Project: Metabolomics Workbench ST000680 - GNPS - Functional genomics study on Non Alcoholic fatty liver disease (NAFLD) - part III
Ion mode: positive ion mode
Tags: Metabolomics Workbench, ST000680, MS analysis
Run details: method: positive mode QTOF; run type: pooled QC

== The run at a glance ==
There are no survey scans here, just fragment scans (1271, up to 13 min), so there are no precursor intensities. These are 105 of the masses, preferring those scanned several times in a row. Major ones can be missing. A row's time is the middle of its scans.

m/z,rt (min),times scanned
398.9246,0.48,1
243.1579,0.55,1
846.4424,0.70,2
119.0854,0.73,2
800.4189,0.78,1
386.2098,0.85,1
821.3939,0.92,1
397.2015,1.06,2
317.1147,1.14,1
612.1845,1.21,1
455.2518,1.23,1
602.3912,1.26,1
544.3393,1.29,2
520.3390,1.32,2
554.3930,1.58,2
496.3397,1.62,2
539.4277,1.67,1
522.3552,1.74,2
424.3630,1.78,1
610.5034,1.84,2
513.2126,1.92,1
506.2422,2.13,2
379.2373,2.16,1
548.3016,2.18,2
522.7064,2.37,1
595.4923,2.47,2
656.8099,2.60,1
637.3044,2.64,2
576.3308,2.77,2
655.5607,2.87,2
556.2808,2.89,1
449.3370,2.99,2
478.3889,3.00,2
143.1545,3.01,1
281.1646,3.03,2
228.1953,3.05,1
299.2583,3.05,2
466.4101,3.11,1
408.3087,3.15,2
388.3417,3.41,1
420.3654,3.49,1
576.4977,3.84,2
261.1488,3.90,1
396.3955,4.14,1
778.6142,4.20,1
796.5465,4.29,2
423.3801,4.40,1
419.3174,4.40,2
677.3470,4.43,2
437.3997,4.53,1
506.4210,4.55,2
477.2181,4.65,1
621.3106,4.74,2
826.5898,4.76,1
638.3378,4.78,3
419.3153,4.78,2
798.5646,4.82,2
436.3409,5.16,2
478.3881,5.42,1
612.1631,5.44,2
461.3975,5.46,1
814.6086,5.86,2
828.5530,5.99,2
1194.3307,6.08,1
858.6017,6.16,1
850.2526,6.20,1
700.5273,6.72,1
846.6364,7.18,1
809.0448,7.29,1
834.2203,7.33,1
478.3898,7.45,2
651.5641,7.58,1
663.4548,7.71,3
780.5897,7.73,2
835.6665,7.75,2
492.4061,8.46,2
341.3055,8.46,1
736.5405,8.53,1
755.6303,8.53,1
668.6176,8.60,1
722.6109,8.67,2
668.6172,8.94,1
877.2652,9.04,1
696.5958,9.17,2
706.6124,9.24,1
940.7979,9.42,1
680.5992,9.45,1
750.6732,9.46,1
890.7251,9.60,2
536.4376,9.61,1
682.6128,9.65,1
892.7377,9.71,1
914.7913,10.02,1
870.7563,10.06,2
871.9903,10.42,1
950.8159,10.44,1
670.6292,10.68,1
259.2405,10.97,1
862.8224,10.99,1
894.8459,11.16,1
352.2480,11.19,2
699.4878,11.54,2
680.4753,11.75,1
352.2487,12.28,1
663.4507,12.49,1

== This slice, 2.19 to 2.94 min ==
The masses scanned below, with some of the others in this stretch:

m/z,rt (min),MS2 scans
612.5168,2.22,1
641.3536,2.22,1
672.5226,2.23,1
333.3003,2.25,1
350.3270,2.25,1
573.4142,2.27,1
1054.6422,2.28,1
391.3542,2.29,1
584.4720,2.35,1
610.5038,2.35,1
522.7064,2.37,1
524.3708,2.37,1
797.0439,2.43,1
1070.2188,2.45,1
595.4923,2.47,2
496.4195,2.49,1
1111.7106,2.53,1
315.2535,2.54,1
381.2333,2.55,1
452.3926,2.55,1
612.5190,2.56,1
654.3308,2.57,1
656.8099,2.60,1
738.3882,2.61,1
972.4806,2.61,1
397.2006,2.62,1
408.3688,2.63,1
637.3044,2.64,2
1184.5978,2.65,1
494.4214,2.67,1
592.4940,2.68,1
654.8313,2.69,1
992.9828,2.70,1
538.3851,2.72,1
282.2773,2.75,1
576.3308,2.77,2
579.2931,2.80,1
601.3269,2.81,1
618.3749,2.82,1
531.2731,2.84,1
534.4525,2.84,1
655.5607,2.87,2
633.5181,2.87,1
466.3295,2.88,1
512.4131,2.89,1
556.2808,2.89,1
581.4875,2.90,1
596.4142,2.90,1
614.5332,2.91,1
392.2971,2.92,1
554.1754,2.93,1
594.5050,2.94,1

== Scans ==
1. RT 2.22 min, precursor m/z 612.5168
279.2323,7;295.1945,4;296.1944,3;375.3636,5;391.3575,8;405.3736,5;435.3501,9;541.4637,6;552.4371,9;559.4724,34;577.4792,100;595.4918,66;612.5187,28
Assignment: Assigned ions: 595.4918 C36H67O6+, 577.4792 C36H65O5+, 559.4724 C36H63O4+, 541.4637 C36H61O3+, 391.3575 C26H47O2+, 279.2323 C18H31O2+. C36H70NO6+; most likely C36H66O6 as [M+NH4]+. No structure assigned. (p = 0.86)

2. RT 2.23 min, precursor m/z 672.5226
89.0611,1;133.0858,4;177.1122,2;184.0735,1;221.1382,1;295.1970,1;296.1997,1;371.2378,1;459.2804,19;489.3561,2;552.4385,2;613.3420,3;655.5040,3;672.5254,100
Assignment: Assigned ions: 459.2804 C20H43O11+, 221.1382 C10H21O5+, 177.1122 C8H17O4+, 133.0858 C6H13O3+. C34H74NO11+; most likely C34H70O11 as [M+NH4]+. No structure assigned. (p = 0.85). Class: Organooxygen compounds.
Candidates for C34H70O11 [M+NH4]+, with the chance of each:
- CCCCCCCCCCCCCCOCCOCCOCCOCCOCCOCCOCCOCCOCCOCCO (0.35)
- CCCCCCCCCCCCC(C)OCCOCCOCCOCCOCCOCCOCCOCCOCCOCCO (in silico) (0.05)
- something else (0.60)

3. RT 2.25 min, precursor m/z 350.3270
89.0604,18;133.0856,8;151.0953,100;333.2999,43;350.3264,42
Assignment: Fragment formulas: 333.2999 C19H41O4+, 151.0953 C6H15O4+. Tentatively 2-[2-(2-tridecoxyethoxy)ethoxy]ethanol, CCCCCCCCCCCCCOCCOCCOCCO or a related isomer (C19H40O4, [M+NH4]+). (p = 0.51) Class: Organooxygen compounds.

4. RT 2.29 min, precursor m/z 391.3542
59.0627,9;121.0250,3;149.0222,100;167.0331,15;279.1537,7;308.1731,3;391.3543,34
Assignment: Best ion formula, uncertain: C21H47N2O4+. This ion alone may not settle the call.

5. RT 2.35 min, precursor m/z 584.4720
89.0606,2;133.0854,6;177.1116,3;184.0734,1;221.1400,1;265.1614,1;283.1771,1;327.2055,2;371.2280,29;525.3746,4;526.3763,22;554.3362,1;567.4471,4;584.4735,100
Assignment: Tentatively CCCCCCCCCCCCCCOCCOCCOCCOCCOCCOCCOCCOCCO or a related isomer (C30H62O9, [M+NH4]+). (p = 0.51). Class: Organooxygen compounds.
Candidates for C30H62O9 [M+NH4]+, with the chance of each:
- CCCCCCCCCCCCCCOCCOCCOCCOCCOCCOCCOCCOCCO (0.39)
- CCCCCCCCCCCCC(C)OCCOCCOCCOCCOCCOCCOCCOCCO (in silico) (0.05)
- something else (0.56)

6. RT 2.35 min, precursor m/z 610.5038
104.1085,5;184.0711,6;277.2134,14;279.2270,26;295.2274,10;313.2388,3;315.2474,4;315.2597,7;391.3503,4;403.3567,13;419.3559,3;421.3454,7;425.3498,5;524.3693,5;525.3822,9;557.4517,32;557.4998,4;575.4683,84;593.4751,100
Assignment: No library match. No formula scored well. Losses from the precursor: NH3 to 593.4751, H2O + NH3 to 575.4683.

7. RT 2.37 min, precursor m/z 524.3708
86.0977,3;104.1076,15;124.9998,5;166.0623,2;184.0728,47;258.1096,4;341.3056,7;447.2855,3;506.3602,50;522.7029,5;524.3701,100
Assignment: Fragments: 506.3602 C26H53NO6P+, 341.3056 C21H41O3+, 258.1096 C8H21NO6P+, 184.0728 C5H15NO4P+, 124.9998 C2H6O4P+, 104.1076 C5H14NO+. Lipid: LPC 18:0 (C26H54NO7P, [M+H]+). Branching and the place of the chain on the backbone are not determined.

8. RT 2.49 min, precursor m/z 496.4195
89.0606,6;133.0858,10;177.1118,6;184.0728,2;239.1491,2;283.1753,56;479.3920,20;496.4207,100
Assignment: Assigned product ions: 479.3920 C26H55O7+, 283.1753 C12H27O7+. C26H58NO7+; most likely C26H54O7 as [M+NH4]+. No structure assigned. (p = 0.99) Class: Organooxygen compounds.

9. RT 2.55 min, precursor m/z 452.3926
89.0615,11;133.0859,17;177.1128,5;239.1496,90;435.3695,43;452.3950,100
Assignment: Fragments: 435.3695 C24H51O6+, 239.1496 C10H23O6+. C24H54NO6+; most likely C24H50O6 as [M+NH4]+. No structure assigned. (p = 0.98). Class: Organooxygen compounds.
Candidates for C24H50O6 [M+NH4]+, with the chance of each:
- CCCCCCCCCCCCCCOCCOCCOCCOCCOCCO (0.43)
- CCCCCCCCCCCCC(C)OCCOCCOCCOCCOCCO (in silico) (0.05)
- something else (0.52)

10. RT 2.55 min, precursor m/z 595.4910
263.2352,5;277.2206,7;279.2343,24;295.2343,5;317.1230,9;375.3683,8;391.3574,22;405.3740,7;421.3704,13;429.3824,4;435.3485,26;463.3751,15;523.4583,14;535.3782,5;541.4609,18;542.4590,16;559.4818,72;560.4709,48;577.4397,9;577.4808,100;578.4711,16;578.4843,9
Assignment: Best ion formula, uncertain: C36H67O6+. This ion alone may not settle the call.

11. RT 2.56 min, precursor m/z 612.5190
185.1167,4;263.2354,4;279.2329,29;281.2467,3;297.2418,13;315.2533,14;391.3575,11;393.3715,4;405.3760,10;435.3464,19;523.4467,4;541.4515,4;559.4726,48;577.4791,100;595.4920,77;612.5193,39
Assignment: Fragment formulas: 595.4920 C36H67O6+, 577.4791 C36H65O5+, 559.4726 C36H63O4+, 315.2533 C18H35O4+, 297.2418 C18H33O3+, 279.2329 C18H31O2+. C36H70NO6+; most likely C36H66O6 as [M+NH4]+. No structure assigned. (p = 0.86)

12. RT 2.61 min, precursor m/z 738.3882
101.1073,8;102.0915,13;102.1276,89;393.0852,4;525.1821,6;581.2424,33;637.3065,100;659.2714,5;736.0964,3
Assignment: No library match. No formula scored well. Small ions: 102.1276 C6H16N+, 102.0915 C5H12NO+, 101.1073 C5H13N2+.

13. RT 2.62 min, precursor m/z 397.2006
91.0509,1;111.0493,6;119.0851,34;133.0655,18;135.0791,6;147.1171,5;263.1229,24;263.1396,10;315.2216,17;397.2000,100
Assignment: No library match. No formula scored well. Small ions: 147.1171 C11H15+, 119.0851 C9H11+.

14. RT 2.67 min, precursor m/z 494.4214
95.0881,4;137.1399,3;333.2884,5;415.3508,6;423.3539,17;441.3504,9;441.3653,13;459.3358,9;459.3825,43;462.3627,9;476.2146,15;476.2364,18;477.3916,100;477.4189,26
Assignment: Peaks explained: 477.3916 C30H53O4+, 459.3825 C30H51O3+. Best ion formula, uncertain: C30H56NO4+. (p = 0.56)

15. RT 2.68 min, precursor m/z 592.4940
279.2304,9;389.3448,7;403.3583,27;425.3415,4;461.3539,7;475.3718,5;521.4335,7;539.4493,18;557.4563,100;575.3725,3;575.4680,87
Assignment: Assigned product ions: 575.4680 C36H63O5+, 557.4563 C36H61O4+, 403.3583 C27H47O2+, 279.2304 C18H31O2+. C36H66NO5+; most likely C36H62O5 as [M+NH4]+. No structure assigned. (p = 0.92)

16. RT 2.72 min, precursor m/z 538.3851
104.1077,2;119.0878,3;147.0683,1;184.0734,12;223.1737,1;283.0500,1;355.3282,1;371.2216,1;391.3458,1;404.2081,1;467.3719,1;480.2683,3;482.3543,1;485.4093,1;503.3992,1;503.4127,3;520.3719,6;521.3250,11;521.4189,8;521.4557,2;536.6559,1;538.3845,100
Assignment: Fragments: 520.3719 C27H55NO6P+, 184.0734 C5H15NO4P+. lysophosphatidylcholine; LPC 19:0; C27H56NO7P; [M+H]+. The spectrum gives chain length, not branching or attachment site.

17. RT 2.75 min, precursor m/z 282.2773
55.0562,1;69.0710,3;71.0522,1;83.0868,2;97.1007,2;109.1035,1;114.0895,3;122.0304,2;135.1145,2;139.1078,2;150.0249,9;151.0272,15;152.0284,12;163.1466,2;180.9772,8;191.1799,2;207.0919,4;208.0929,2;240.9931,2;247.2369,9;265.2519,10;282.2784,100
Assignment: Best ion formula, uncertain: C18H36NO+. This scan alone may not settle the call.

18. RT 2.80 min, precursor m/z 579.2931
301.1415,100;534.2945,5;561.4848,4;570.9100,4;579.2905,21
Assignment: The ion is C32H44NaO8+. (p = 0.96)

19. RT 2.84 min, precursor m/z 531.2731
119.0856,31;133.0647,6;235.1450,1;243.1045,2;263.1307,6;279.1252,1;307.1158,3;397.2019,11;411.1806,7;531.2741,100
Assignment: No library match. Tentative formulas, best first: C29H40KN4O3+, score 0.66. Top candidate: [M+K]+ of C29H40N4O3. Assuming C29H40KN4O3+: assigned product ions: 307.1158 C12H20KN4O3+, 133.0647 C9H9O+, 119.0856 C9H11+.

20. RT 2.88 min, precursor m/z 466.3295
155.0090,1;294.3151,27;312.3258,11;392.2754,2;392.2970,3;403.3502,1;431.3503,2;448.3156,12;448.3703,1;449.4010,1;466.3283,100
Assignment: Assigned ions: 448.3156 C23H47NO5P+, 294.3151 C20H40N+. C23H49NO6P+; most likely C23H48NO6P as [M+H]+. No structure assigned. (p = 0.97) Class: Glycerophospholipids.

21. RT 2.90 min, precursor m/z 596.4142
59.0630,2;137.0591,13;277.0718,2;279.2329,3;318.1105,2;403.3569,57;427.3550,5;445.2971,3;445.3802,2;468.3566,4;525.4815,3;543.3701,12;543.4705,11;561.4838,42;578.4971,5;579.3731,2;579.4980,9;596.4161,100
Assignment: Peaks explained: 543.3701 C33H51O6+, 403.3569 C27H47O2+, 137.0591 C8H9O2+. C33H58NO8+; most likely C33H54O8 as [M+NH4]+. No structure assigned. (p = 0.96)

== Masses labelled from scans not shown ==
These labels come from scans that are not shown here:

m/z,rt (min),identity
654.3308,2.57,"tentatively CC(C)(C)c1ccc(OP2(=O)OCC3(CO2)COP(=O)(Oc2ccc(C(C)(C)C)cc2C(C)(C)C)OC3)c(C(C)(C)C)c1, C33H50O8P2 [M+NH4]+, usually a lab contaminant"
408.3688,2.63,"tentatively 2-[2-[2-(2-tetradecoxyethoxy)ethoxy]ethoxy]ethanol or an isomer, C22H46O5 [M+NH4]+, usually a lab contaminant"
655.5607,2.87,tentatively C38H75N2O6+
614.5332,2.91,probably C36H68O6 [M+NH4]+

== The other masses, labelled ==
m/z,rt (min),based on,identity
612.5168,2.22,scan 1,probably C36H66O6 [M+NH4]+
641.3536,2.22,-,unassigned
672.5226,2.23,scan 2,probably C34H70O11 [M+NH4]+
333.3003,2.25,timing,"probably [M+H]+ of the molecule that gives 350.3270 (tentatively 2-[2-(2-tridecoxyethoxy)ethoxy]ethanol or an isomer), usually a lab contaminant"
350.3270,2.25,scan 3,"tentatively 2-[2-(2-tridecoxyethoxy)ethoxy]ethanol or an isomer, C19H40O4 [M+NH4]+, usually a lab contaminant"
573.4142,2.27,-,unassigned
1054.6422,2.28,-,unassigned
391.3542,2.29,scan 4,tentatively C21H47N2O4+
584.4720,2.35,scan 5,"tentatively CCCCCCCCCCCCCCOCCOCCOCCOCCOCCOCCOCCOCCO or an isomer, C30H62O9 [M+NH4]+, usually a lab contaminant"
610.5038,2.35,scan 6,unassigned
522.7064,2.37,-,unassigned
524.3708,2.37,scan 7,"LPC 18:0, C26H54NO7P [M+H]+"
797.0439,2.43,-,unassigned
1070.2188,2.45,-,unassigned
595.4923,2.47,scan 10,tentatively C36H67O6+
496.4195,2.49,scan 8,probably C26H54O7 [M+NH4]+
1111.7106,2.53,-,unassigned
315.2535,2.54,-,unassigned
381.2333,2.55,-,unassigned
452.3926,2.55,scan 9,probably C24H50O6 [M+NH4]+
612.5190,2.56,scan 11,probably C36H66O6 [M+NH4]+
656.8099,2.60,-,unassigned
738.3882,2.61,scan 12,unassigned
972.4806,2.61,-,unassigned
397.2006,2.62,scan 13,unassigned
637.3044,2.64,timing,"probably [M+H]+ of the molecule that gives 654.3308 (C33H50O8P2), usually a lab contaminant"
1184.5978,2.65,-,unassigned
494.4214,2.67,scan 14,tentatively C30H56NO4+
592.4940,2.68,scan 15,probably C36H62O5 [M+NH4]+
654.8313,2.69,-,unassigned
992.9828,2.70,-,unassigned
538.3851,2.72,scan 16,"LPC 19:0, C27H56NO7P [M+H]+"
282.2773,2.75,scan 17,tentatively C18H36NO+
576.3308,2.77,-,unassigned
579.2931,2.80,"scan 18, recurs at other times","C32H44NaO8+ (perhaps background, or a peak's tail)"
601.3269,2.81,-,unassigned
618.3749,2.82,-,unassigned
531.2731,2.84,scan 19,unassigned
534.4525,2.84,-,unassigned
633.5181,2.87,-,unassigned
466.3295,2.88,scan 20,probably C23H48NO6P [M+H]+
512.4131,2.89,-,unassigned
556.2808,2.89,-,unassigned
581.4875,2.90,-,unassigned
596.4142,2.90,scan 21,probably C33H54O8 [M+NH4]+
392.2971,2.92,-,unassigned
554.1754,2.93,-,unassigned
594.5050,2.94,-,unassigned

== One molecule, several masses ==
- At 2.25 min, 2 masses probably come from one molecule, tentatively 2-[2-(2-tridecoxyethoxy)ethoxy]ethanol or an isomer (C19H40O4), usually a lab contaminant: 350.3270 [M+NH4]+ and 333.3003 [M+H]+.
- At 2.57 min, 2 masses probably come from one molecule, tentatively CC(C)(C)c1ccc(OP2(=O)OCC3(CO2)COP(=O)(Oc2ccc(C(C)(C)C)cc2C(C)(C)C)OC3)c(C(C)(C)C)c1 (C33H50O8P2), usually a lab contaminant: 654.3308 [M+NH4]+ and 637.3044 [M+H]+.